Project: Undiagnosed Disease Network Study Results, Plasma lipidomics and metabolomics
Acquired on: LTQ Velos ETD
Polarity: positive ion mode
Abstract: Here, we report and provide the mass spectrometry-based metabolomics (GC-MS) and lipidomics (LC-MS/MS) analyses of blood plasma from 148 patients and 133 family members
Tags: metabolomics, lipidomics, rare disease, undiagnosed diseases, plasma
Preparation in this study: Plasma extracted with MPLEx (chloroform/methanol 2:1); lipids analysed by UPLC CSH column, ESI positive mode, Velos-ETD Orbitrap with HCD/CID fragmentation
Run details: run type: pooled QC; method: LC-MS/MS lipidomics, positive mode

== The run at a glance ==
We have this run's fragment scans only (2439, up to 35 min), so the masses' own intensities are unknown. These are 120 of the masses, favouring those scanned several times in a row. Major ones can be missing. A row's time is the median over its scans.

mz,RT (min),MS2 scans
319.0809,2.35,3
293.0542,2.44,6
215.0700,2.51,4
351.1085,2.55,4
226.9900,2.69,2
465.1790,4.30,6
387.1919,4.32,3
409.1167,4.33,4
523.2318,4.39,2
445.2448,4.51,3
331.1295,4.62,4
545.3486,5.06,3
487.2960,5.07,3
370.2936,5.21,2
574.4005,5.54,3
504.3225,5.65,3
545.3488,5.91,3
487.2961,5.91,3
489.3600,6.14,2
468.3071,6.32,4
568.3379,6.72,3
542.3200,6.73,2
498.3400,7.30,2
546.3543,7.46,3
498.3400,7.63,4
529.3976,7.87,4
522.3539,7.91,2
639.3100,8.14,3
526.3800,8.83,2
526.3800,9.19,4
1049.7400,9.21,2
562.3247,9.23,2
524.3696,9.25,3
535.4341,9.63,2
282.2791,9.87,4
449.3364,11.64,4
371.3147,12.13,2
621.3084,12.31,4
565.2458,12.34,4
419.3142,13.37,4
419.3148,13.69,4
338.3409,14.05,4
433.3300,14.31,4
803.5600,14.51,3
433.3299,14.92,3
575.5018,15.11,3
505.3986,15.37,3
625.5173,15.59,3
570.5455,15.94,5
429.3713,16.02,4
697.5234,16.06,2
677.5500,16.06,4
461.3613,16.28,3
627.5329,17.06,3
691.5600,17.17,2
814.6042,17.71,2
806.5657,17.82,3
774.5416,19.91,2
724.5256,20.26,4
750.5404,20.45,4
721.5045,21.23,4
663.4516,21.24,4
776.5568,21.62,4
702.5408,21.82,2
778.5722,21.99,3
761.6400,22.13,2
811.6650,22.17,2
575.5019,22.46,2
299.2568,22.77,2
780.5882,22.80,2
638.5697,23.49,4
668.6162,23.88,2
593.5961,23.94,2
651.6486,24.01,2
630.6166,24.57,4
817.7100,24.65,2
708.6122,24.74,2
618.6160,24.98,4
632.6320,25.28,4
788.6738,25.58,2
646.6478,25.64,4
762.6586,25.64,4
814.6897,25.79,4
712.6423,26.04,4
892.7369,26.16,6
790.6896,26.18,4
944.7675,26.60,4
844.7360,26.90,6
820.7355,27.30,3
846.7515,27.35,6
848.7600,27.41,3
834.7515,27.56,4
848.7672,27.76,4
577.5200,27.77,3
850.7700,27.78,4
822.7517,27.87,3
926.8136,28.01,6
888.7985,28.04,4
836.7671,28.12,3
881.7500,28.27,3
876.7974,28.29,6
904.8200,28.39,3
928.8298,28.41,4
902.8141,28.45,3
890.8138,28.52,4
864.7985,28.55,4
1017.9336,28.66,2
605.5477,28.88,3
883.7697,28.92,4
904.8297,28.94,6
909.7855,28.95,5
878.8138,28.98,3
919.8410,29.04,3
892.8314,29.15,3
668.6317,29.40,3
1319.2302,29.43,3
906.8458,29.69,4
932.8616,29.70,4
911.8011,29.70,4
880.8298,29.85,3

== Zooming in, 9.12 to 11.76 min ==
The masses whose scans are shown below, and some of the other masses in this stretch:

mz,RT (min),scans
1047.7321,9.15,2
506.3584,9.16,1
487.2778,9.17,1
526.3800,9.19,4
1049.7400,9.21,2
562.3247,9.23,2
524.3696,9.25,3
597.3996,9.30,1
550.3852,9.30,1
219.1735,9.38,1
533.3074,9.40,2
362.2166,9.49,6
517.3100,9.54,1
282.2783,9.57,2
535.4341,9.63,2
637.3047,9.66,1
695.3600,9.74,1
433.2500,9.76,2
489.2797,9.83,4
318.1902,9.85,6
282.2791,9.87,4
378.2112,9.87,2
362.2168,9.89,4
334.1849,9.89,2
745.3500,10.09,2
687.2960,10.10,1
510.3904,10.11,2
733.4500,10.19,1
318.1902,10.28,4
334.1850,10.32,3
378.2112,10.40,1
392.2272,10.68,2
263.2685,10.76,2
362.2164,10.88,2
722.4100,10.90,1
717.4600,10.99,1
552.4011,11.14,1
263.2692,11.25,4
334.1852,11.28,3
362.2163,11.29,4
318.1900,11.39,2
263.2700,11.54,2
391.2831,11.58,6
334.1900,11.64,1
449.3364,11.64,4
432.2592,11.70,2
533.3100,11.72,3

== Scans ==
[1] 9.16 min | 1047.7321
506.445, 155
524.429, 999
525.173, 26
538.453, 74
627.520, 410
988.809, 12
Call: Ion formula C52H109N2O14P2+; adduct and structure open. A better scan would help confirm this. Some main peaks are unassigned, so the spectrum may be mixed.

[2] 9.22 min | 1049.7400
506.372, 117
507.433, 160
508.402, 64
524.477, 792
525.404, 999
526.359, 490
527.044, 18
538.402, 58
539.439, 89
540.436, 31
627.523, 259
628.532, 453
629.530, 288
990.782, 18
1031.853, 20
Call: Ion formula C52H109N2O14P2+; adduct and structure open. What was isolated is the M+2 isotope of that ion.

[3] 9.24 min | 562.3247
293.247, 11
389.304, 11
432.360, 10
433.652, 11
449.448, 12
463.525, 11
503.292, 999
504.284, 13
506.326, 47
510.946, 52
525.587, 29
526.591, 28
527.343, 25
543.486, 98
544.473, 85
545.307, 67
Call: Ion formula C26H54KNO7P+; adduct and structure open. A better scan would help confirm this.

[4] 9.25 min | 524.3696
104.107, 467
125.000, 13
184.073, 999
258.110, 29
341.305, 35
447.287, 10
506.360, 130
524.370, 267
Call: Lipid: LPC 18:0 (C26H54NO7P, [M+H]+). Branching and the place of the chain on the backbone are not determined.
Annotated peaks: 104.107 C5H14NO+; 184.073 C5H15NO4P+; 506.360 C26H53NO6P+ (H2O lost); 524.370 C26H55NO7P+ (precursor)

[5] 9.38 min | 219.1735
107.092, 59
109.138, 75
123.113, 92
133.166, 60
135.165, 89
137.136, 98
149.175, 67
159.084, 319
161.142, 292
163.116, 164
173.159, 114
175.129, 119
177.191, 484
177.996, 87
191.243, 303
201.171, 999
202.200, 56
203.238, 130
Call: Best ion formula, uncertain: C15H23O+. A better scan would help confirm this. Some main peaks are unassigned, so the spectrum may be mixed.

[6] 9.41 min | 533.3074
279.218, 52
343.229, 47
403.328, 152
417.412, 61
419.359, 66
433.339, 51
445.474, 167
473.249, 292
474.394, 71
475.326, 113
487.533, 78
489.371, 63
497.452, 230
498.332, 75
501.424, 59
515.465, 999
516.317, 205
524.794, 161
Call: Best ion formula, uncertain: C30H45O8+. A better scan would help confirm this.

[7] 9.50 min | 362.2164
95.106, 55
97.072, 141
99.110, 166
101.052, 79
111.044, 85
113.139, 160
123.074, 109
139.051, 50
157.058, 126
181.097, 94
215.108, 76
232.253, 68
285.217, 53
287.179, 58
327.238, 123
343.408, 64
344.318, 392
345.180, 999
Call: Ion formula C17H32NO7+; adduct and structure open. A better scan would help confirm this.

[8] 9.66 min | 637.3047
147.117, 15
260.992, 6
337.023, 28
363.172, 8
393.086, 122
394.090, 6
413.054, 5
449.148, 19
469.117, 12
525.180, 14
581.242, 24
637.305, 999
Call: Neutral losses: C4H8 to 581.242. Low-mass fragments fit 147.117 C11H15+.

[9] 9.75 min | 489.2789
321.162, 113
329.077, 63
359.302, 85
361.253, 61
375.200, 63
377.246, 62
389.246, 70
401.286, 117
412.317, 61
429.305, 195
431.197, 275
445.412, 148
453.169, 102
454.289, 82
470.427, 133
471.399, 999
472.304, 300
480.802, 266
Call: Best ion formula, uncertain: C26H42NaO7+. A better scan would help confirm this.

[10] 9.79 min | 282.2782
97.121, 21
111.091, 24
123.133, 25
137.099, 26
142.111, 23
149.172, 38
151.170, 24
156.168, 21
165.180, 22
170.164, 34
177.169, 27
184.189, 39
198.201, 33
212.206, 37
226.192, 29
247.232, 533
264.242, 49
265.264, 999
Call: Best ion formula, uncertain: C18H36NO+. Some main peaks are unassigned, so the spectrum may be mixed.

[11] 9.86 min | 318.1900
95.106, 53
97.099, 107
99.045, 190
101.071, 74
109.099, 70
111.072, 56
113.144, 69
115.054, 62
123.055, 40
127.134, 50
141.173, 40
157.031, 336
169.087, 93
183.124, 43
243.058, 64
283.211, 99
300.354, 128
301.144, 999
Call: Ion formula C15H28NO6+; adduct and structure open. A better scan would help confirm this. Some main peaks are unassigned, so the spectrum may be mixed.

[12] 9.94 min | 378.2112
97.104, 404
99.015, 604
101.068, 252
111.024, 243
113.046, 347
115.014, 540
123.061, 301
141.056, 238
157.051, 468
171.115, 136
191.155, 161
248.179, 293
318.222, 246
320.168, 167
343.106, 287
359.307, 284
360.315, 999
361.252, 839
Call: Best ion formula, uncertain: C17H32NO8+. A better scan would help confirm this.

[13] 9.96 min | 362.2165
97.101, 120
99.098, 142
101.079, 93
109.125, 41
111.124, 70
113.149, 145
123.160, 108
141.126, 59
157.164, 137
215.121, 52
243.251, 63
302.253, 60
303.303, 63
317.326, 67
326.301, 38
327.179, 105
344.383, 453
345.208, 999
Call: Ion formula C17H32NO7+; adduct and structure open. A better scan would help confirm this.

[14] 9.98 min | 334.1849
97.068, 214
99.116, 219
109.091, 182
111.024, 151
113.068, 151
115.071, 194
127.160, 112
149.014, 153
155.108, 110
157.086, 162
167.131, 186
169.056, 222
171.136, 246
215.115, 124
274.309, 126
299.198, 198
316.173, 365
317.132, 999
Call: Low-mass fragments fit 157.086 C8H13O3+, 99.116 C7H15+.

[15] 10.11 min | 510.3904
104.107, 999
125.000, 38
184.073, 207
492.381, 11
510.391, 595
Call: Likely the lipid LPC O-18:0 (C26H56NO6P, [M+H]+).
Annotated peaks: 104.107 C5H14NO+; 184.073 C5H15NO4P+; 510.391 C26H57NO6P+ (precursor)

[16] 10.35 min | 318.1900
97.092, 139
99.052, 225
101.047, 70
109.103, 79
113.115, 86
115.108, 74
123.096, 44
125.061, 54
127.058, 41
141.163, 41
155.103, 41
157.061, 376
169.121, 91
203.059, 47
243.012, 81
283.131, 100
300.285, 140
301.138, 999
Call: Ion formula C15H28NO6+; adduct and structure open. A better scan would help confirm this. Some main peaks are unassigned, so the spectrum may be mixed.

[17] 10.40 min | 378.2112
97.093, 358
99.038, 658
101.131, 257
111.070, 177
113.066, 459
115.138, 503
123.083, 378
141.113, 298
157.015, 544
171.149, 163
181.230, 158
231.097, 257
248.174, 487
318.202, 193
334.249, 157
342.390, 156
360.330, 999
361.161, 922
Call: Low-mass fragments fit 171.149 C9H19N2O+, 141.113 C6H13N4+.

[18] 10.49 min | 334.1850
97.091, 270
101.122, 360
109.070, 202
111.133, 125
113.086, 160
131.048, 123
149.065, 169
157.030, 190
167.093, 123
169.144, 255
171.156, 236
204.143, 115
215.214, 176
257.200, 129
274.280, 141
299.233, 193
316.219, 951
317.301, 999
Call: Low-mass fragments fit 169.144 C8H17N4+.

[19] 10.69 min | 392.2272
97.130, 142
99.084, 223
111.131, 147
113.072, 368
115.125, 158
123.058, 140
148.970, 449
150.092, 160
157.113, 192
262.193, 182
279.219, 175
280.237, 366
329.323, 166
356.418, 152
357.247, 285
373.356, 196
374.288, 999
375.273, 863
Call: No annotation.

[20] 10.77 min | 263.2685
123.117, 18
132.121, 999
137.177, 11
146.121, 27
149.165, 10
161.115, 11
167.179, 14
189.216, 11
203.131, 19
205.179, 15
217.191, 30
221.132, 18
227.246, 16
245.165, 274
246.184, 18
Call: Best ion formula, uncertain: C14H35N2O2+. A better scan would help confirm this. Some main peaks are unassigned, so the spectrum may be mixed.

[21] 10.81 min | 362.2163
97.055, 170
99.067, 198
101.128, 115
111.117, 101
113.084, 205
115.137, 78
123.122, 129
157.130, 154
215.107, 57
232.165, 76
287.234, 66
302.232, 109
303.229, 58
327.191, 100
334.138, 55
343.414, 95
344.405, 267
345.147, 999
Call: Ion formula C17H32NO7+; adduct and structure open. A better scan would help confirm this.

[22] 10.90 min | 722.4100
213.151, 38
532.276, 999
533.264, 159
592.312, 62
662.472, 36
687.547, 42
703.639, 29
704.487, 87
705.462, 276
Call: Best ion formula, uncertain: C42H57N3NaO6+. A better scan would help confirm this.
Annotated peaks: 532.276 C29H39N3NaO5+; 592.312 C35H43N3NaO4+

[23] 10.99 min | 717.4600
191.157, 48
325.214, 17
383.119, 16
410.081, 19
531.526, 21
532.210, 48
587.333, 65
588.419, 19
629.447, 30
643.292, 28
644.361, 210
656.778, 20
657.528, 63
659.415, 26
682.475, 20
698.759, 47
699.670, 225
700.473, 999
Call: Best ion formula, uncertain: C42H61N4O6+. A better scan would help confirm this. Some main peaks are unassigned, so the spectrum may be mixed.

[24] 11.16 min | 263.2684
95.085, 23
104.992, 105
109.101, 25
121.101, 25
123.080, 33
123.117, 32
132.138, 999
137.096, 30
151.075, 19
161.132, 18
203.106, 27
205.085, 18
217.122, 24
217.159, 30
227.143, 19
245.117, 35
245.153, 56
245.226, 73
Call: Best ion formula, uncertain: C14H35N2O2+.
Annotated peaks: 132.138 C7H18NO+

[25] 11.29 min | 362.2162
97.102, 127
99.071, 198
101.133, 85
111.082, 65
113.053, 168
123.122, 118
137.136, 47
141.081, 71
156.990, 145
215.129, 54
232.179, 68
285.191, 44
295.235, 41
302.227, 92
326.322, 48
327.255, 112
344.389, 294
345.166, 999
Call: Ion formula C17H32NO7+; adduct and structure open. A better scan would help confirm this.

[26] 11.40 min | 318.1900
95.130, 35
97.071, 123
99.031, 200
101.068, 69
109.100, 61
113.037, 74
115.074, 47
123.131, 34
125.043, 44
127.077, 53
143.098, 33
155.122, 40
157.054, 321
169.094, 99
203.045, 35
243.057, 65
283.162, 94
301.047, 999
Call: Ion formula C15H28NO6+; adduct and structure open. A better scan would help confirm this. Some main peaks are unassigned, so the spectrum may be mixed.

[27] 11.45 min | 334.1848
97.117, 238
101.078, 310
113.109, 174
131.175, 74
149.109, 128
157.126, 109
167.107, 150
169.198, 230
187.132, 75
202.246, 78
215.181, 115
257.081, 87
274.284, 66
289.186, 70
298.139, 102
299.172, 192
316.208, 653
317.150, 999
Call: Ion formula C15H28NO7+; adduct and structure open. A better scan would help confirm this.

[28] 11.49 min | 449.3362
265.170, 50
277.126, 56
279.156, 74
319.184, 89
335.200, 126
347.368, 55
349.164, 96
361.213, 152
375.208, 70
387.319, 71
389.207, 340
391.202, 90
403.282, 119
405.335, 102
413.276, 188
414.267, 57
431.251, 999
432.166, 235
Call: Best ion formula, uncertain: C26H45N2O4+. A better scan would help confirm this.

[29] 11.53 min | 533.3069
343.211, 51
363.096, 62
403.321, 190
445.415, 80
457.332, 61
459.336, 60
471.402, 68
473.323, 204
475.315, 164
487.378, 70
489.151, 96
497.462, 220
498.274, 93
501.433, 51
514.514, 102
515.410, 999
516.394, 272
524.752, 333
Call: Best ion formula, uncertain: C30H45O8+. A better scan would help confirm this.

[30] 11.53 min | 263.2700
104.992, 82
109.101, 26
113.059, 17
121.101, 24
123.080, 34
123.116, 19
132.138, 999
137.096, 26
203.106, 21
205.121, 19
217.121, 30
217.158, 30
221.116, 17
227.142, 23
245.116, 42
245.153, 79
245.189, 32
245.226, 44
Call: Best ion formula, uncertain: C14H35N2O2+.
Annotated peaks: 132.138 C7H18NO+

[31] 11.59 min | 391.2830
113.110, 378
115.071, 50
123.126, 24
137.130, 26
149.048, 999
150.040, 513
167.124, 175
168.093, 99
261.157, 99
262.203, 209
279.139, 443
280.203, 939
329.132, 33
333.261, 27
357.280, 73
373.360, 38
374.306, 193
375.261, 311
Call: Ion formula C24H39O4+; adduct and structure open. A better scan would help confirm this. Some main peaks are unassigned, so the spectrum may be mixed.

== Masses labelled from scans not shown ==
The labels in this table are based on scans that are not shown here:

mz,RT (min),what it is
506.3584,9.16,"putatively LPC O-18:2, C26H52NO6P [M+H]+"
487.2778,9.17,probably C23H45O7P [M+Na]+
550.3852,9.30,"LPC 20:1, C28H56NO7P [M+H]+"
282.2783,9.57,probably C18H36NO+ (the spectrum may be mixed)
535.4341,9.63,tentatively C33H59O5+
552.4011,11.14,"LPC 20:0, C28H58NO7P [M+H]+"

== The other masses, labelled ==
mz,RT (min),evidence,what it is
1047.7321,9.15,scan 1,probably C52H109N2O14P2+ (the spectrum may be mixed)
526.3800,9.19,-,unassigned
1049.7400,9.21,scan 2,perhaps an isotope peak of C52H109N2O14P2+
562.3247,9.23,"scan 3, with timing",probably [M+K]+ of the molecule that gives 524.3696 (LPC 18:0)
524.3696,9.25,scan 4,"LPC 18:0, C26H54NO7P [M+H]+"
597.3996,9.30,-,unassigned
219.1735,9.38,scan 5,tentatively C15H23O+ (the spectrum may be mixed)
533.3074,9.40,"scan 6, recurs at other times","tentatively C30H45O8+ (perhaps background, or a peak's tail)"
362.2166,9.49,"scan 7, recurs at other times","probably C17H32NO7+ (perhaps background, or a peak's tail)"
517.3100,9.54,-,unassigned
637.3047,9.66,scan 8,unassigned
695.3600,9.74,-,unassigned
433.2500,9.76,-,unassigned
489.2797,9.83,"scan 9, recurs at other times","tentatively C26H42NaO7+ (perhaps background, or a peak's tail)"
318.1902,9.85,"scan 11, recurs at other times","probably C15H28NO6+ (the spectrum may be mixed) (perhaps background, or a peak's tail)"
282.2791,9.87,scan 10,tentatively C18H36NO+ (the spectrum may be mixed)
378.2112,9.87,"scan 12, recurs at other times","tentatively C17H32NO8+ (perhaps background, or a peak's tail)"
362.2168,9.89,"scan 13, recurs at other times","probably C17H32NO7+ (perhaps background, or a peak's tail)"
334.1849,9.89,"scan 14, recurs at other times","unassigned (perhaps background, or a peak's tail)"
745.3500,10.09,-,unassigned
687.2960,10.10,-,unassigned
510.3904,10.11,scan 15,"likely LPC O-18:0, C26H56NO6P [M+H]+"
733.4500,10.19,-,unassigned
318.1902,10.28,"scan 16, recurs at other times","probably C15H28NO6+ (the spectrum may be mixed) (perhaps background, or a peak's tail)"
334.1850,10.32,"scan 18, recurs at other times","unassigned (perhaps background, or a peak's tail)"
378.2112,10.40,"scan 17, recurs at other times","unassigned (perhaps background, or a peak's tail)"
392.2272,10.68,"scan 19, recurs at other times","unassigned (perhaps background, or a peak's tail)"
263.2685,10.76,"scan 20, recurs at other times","tentatively C14H35N2O2+ (the spectrum may be mixed) (perhaps background, or a peak's tail)"
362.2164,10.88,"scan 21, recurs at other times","probably C17H32NO7+ (perhaps background, or a peak's tail)"
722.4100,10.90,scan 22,tentatively C42H57N3NaO6+
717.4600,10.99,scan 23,tentatively C42H61N4O6+ (the spectrum may be mixed)
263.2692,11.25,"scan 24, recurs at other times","tentatively C14H35N2O2+ (perhaps background, or a peak's tail)"
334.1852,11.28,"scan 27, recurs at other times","probably C15H28NO7+ (perhaps background, or a peak's tail)"
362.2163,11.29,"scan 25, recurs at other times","probably C17H32NO7+ (perhaps background, or a peak's tail)"
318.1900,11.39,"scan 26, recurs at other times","probably C15H28NO6+ (the spectrum may be mixed) (perhaps background, or a peak's tail)"
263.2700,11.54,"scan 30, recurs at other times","tentatively C14H35N2O2+ (perhaps background, or a peak's tail)"
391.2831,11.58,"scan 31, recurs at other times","probably C24H39O4+ (the spectrum may be mixed) (perhaps background, or a peak's tail)"
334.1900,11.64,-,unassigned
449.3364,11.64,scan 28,tentatively C26H45N2O4+
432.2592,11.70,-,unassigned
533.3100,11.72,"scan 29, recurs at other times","tentatively C30H45O8+ (perhaps background, or a peak's tail)"

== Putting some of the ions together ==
- At 9.25 min, 2 masses probably come from one molecule, LPC 18:0 (C26H54NO7P): 524.3696 [M+H]+ and 562.3247 [M+K]+.